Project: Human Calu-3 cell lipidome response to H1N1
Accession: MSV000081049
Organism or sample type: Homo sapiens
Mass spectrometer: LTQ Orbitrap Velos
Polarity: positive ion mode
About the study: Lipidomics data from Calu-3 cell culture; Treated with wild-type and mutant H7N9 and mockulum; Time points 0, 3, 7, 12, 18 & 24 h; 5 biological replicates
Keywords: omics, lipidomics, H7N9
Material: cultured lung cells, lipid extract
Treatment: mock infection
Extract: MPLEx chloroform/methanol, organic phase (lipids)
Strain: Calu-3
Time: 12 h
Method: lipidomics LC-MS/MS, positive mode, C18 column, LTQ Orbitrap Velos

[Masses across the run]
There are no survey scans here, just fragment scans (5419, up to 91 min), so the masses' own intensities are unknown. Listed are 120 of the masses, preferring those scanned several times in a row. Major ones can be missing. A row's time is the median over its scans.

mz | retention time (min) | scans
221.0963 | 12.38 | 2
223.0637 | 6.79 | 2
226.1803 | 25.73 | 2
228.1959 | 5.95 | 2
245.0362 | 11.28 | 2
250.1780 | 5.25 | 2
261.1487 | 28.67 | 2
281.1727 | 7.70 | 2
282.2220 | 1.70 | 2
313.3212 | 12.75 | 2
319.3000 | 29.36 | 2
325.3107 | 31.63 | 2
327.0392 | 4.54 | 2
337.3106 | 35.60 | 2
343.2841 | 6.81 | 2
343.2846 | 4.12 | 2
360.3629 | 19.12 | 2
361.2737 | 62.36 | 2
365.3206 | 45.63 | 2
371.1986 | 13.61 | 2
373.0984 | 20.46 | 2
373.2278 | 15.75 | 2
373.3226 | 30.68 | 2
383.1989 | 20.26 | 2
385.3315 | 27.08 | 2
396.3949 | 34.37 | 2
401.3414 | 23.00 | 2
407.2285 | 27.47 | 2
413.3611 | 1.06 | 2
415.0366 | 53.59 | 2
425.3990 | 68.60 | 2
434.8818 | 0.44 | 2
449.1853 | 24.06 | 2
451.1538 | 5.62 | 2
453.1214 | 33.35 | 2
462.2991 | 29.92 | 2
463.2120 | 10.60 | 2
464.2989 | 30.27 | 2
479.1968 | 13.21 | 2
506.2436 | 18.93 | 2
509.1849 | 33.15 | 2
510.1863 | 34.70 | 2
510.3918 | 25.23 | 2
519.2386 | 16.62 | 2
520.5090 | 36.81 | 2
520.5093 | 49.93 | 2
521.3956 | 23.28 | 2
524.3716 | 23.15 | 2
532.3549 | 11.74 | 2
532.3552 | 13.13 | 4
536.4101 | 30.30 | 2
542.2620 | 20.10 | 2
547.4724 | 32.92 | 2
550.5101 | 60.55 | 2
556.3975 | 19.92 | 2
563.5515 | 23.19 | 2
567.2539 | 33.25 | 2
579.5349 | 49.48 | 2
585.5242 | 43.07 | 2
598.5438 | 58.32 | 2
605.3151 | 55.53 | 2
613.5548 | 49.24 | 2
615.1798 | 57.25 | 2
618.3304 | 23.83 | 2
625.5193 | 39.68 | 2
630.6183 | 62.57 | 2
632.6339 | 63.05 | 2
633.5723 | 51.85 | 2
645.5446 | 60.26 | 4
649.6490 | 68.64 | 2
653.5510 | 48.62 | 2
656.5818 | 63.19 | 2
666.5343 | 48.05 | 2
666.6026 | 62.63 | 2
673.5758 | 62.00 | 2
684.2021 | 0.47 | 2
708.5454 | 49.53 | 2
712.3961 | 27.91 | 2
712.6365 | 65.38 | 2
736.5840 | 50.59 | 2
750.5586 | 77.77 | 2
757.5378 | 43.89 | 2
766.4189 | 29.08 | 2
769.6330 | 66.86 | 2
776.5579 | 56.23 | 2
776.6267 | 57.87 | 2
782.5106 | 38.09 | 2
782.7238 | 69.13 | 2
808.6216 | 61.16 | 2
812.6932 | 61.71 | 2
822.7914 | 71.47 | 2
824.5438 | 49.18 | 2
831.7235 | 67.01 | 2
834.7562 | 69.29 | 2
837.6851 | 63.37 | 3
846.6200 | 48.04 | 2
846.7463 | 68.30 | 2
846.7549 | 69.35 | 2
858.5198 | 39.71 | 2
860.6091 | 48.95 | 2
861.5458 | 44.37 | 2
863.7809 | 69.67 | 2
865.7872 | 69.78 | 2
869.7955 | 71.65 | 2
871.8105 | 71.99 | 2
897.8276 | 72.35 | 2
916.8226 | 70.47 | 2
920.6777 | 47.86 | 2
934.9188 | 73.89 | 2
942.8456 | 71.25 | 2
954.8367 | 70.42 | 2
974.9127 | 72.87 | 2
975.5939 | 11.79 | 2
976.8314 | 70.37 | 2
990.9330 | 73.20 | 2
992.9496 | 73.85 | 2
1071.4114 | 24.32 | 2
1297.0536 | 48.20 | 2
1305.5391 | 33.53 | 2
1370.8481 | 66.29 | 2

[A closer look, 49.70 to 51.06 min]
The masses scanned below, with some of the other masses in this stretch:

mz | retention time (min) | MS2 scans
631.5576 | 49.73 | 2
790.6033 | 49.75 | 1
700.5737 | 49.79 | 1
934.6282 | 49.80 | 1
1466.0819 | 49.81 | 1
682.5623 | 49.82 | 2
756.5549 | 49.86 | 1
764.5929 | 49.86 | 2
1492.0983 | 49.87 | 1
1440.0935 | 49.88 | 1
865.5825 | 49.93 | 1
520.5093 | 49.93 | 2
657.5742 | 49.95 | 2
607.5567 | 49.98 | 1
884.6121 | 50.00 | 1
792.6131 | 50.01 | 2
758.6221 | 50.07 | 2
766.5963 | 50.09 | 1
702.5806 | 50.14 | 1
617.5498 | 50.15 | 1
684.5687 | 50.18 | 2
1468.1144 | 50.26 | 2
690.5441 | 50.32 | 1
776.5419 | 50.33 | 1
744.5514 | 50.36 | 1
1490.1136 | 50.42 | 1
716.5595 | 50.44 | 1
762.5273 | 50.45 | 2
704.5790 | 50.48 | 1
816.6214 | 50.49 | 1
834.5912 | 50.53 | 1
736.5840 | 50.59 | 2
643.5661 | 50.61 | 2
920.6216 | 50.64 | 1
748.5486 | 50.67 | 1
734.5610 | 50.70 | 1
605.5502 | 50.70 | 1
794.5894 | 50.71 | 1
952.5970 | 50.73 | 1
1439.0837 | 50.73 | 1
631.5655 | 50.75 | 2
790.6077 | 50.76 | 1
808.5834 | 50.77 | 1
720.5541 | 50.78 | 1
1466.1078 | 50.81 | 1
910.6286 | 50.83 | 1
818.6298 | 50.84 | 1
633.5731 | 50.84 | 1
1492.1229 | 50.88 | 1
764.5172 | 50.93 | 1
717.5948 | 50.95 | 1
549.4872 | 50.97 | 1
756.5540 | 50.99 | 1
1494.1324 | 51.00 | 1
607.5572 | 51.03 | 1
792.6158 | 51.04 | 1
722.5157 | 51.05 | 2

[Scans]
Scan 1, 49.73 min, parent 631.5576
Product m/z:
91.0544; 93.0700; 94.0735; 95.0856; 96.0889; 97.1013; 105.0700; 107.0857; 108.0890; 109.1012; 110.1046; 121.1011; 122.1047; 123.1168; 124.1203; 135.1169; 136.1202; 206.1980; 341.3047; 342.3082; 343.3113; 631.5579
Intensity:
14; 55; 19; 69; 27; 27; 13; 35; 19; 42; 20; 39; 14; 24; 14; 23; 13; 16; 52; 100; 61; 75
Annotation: Low-mass fragments fit 121.1011 C9H13+, 109.1012 C8H13+, 107.0857 C8H11+, 95.0856 C7H11+, 93.0700 C7H9+. No confident formula. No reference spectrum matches.

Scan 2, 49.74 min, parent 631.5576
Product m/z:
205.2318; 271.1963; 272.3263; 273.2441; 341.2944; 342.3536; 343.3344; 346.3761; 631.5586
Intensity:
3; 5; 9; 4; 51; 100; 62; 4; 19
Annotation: Ion formula probably C41H73O4+. The selected precursor is its M+2 isotope peak.

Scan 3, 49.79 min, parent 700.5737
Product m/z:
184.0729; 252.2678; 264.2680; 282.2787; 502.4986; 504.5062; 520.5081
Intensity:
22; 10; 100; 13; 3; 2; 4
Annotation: Lipid: HexCer 18:1;O2/16:0 (C40H77NO8, [M+H]+). Double-bond positions are not determined.

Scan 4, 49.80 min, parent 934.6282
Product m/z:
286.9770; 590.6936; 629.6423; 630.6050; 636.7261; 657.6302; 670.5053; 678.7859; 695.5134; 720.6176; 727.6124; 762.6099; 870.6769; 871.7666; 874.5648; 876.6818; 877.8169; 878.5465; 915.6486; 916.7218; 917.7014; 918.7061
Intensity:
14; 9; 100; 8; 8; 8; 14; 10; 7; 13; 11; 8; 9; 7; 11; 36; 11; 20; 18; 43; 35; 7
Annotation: Ion formula probably C49H91NO13P+. The selected precursor is its M+2 isotope peak.

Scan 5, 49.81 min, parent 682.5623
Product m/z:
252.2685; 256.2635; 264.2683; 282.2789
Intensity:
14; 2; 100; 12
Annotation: Peaks explained: 282.2789 C18H36NO+, 264.2683 C18H34N+, 252.2685 C17H34N+. Ion C40H76NO7+, likely [M+H-H2O]+ of C40H77NO8; structure open. (p = 0.99) Likely class: Sphingolipids.

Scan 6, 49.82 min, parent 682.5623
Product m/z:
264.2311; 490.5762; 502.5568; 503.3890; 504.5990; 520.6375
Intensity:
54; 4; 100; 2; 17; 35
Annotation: Reads as inorganic or metal-containing ion. (p = 0.80)

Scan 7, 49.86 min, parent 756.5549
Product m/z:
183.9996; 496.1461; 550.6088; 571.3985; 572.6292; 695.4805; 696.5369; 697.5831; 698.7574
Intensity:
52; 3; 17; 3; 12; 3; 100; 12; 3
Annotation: Ion formula probably C42H79NO8P+. This scan alone may not settle the call.

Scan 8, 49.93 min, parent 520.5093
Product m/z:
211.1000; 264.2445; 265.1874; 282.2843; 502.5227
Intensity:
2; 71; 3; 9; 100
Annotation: Composition C34H66NO2+; not identified further. This scan alone may not settle the call.

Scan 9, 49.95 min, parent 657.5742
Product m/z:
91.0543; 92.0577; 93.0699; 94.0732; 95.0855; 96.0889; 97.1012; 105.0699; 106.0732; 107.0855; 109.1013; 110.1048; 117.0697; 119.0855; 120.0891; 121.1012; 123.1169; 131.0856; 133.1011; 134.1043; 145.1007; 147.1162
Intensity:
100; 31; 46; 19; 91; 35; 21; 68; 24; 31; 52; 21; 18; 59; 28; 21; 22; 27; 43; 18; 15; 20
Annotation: Ion formula probably C43H75O4+.

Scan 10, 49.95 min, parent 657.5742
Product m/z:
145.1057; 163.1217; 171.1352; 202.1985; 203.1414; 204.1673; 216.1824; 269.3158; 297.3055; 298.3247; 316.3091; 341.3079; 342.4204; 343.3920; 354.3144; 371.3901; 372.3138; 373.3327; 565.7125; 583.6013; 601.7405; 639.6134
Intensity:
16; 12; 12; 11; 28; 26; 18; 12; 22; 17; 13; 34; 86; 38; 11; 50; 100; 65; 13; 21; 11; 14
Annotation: Ion formula probably C43H75O4+. The selected precursor is its M+2 isotope peak.

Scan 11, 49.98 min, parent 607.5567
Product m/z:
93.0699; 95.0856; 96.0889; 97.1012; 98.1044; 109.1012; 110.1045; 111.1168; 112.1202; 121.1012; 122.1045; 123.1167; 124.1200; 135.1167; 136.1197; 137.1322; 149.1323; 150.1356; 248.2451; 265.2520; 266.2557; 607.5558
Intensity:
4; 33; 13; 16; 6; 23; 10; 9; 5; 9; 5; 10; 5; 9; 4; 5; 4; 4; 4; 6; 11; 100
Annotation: Ion formula probably C39H73O4+.

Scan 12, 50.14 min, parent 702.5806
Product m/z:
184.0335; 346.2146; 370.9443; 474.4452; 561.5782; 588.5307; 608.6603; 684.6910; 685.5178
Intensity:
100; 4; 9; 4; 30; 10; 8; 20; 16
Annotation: Ion formula probably C40H81NO6P+. This scan alone may not settle the call. Some main peaks are unassigned, so the spectrum may be mixed.

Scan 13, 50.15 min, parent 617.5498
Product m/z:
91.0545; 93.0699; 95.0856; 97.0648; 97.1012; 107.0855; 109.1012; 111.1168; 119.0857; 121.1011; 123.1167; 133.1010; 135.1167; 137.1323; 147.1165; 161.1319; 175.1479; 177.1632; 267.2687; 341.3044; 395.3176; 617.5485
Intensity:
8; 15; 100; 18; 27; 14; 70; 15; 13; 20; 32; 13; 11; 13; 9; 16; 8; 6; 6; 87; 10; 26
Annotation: Assigned ions: 341.3044 C21H41O3+, 95.0856 C7H11+. Composition C40H73O4+; not identified further. (p = 0.94) Likely class: Glycerolipids.

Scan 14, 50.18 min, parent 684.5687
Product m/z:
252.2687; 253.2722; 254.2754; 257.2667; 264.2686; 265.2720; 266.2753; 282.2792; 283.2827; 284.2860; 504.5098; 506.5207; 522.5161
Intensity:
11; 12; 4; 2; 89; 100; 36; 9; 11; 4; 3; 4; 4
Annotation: Ion formula probably C40H79NO5P+. This ion alone may not settle the call. Some main peaks are unassigned, so the spectrum may be mixed.

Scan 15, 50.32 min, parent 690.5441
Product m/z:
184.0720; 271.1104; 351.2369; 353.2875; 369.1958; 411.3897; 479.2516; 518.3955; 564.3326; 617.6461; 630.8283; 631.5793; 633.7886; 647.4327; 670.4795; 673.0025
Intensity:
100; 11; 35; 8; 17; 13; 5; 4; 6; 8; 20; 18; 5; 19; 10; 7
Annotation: Lipid: PC O-30:1 (C38H76NO7P, [M+H]+).

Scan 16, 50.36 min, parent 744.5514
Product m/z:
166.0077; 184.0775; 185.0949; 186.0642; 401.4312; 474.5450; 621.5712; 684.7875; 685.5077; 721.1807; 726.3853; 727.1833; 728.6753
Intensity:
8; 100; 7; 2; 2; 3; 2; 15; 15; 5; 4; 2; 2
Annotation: Ion formula probably C41H79NO8P+.

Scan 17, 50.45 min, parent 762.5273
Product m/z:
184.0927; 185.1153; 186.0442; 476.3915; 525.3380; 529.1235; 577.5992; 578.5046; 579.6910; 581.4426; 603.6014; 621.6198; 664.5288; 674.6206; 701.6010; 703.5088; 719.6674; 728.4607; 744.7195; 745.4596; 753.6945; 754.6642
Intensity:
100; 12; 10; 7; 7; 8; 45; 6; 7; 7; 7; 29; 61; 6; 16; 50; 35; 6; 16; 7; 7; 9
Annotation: Composition C40H77NO10P+; not identified further. This scan alone may not settle the call.

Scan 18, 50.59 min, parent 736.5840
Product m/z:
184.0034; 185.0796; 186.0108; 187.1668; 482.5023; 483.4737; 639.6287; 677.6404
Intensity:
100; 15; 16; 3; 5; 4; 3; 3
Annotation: Ion formula probably C40H83NO8P+. This scan alone may not settle the call.

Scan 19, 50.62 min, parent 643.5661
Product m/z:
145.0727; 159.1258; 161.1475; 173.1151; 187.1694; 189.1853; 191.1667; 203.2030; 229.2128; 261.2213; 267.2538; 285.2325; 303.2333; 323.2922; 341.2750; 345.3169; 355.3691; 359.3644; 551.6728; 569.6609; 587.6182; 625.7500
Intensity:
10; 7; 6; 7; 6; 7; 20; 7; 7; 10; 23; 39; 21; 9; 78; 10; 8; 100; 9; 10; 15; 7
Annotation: Ion formula probably C42H75O4+. This scan alone may not settle the call.

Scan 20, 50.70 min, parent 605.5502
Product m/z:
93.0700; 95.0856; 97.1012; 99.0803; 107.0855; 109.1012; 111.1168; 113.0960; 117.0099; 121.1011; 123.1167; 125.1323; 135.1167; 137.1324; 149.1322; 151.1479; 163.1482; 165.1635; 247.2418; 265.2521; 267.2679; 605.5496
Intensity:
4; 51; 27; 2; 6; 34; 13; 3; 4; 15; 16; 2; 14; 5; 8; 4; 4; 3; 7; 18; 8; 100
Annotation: Assigned product ions: 109.1012 C8H13+, 95.0856 C7H11+. Ion C39H73O4+, likely [M+H-H2O]+ of C39H74O5; structure open. (p = 0.95) Likely class: Glycerolipids.

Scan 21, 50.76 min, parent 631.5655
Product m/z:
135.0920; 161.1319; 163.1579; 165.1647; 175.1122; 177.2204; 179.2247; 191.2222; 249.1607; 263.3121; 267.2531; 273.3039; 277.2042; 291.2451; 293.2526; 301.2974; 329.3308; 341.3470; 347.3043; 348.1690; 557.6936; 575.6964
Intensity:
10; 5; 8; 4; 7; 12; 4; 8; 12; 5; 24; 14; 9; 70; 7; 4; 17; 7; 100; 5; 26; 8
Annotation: Ion formula probably C41H75O4+. This scan alone may not settle the call.

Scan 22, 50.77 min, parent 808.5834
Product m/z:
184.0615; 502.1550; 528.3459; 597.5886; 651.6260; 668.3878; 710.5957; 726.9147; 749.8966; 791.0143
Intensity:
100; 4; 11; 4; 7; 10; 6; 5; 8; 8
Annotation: Ion formula probably C46H83NO8P+. This scan alone may not settle the call.

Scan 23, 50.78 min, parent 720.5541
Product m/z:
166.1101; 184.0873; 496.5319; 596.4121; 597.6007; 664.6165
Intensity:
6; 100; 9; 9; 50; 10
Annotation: Ion formula probably C39H79NO8P+. This scan alone may not settle the call.

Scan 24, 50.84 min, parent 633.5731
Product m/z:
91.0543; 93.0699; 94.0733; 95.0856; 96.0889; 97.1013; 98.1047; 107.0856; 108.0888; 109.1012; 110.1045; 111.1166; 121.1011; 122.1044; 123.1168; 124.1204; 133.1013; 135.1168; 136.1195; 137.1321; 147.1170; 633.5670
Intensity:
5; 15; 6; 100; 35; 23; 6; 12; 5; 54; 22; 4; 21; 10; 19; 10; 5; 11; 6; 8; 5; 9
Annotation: Low-mass fragments fit 123.1168 C9H15+, 121.1011 C9H13+, 109.1012 C8H13+, 97.1013 C7H13+, 95.0856 C7H11+. No confident formula. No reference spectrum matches.

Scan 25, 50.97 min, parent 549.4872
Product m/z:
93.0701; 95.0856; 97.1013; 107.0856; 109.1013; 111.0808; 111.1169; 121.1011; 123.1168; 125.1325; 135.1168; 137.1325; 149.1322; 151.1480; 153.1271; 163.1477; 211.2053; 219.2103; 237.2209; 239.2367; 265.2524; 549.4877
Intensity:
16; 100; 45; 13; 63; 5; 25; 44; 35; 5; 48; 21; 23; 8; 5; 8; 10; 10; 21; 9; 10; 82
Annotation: Assigned product ions: 135.1168 C10H15+, 109.1013 C8H13+, 97.1013 C7H13+, 95.0856 C7H11+. Composition C35H65O4+; not identified further. (p = 0.99)

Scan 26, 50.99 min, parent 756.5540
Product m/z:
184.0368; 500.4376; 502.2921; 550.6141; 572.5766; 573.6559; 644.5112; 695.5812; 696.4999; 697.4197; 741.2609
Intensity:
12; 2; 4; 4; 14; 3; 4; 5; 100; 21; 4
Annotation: Peaks explained: 696.4999 C39H71NO7P+, 572.5766 C39H74NO+, 184.0368 C4H11NO5P+. Probably PC 34:3, C42H78NO8P, as [M+H]+. (p = 0.73)

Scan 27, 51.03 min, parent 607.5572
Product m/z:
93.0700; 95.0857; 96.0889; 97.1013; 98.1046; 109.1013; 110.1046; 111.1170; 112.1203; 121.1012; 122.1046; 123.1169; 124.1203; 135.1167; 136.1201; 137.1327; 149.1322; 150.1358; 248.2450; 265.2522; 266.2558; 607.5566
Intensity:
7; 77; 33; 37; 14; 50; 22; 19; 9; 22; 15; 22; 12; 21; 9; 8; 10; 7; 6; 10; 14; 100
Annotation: Ion formula probably C39H73O4+. The selected precursor is its M+2 isotope peak. (p = 0.56)

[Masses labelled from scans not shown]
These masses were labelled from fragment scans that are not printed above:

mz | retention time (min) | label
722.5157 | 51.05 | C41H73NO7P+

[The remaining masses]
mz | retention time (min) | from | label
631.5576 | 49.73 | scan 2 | perhaps an isotope peak of C41H73O4+
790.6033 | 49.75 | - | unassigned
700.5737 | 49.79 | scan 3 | HexCer 18:1;O2/16:0, C40H77NO8 [M+H]+
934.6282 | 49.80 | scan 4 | perhaps an isotope peak of C49H91NO13P+
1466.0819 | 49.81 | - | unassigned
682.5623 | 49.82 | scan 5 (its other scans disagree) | probably C40H77NO8 [M+H-H2O]+
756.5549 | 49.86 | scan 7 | tentatively C42H79NO8P+
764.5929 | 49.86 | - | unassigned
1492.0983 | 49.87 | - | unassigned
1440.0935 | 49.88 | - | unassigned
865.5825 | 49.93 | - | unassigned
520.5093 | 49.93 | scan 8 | probably C34H66NO2+
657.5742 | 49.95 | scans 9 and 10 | perhaps an isotope peak of C43H75O4+
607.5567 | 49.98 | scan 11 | perhaps an isotope peak of C39H73O4+
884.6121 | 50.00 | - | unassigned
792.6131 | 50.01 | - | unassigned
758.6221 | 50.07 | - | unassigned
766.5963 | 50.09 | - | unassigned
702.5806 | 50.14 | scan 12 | tentatively C40H81NO6P+ (the spectrum may be mixed)
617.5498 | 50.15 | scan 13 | C40H73O4+
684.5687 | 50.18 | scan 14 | tentatively C40H79NO5P+ (the spectrum may be mixed)
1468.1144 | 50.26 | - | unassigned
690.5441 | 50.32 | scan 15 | PC O-30:1, C38H76NO7P [M+H]+
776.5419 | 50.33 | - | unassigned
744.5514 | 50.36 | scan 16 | tentatively C41H79NO8P+
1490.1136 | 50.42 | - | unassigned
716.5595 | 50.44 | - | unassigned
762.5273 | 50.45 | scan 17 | probably C40H77NO10P+
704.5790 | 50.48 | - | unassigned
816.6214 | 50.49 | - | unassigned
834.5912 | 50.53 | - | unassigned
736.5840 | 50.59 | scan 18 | tentatively C40H83NO8P+
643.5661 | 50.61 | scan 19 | tentatively C42H75O4+
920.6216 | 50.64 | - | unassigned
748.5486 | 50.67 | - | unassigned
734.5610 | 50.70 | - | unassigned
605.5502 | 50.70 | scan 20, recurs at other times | probably C39H74O5 [M+H-H2O]+ (perhaps background, or a peak's tail)
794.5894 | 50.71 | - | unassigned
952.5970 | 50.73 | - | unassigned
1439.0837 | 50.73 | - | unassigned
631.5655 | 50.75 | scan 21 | tentatively C41H75O4+
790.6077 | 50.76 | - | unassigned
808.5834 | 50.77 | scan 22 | tentatively C46H83NO8P+
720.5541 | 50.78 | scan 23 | tentatively C39H79NO8P+
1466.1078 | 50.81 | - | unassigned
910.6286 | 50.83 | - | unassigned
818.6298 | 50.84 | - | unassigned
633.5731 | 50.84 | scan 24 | unassigned
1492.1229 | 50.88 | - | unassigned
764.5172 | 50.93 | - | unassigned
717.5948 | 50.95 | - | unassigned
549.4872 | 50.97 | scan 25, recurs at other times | C35H65O4+ (perhaps background, or a peak's tail)
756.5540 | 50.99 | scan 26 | likely PC 34:3, C42H78NO8P [M+H]+
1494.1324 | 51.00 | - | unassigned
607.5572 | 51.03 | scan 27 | perhaps an isotope peak of C39H73O4+
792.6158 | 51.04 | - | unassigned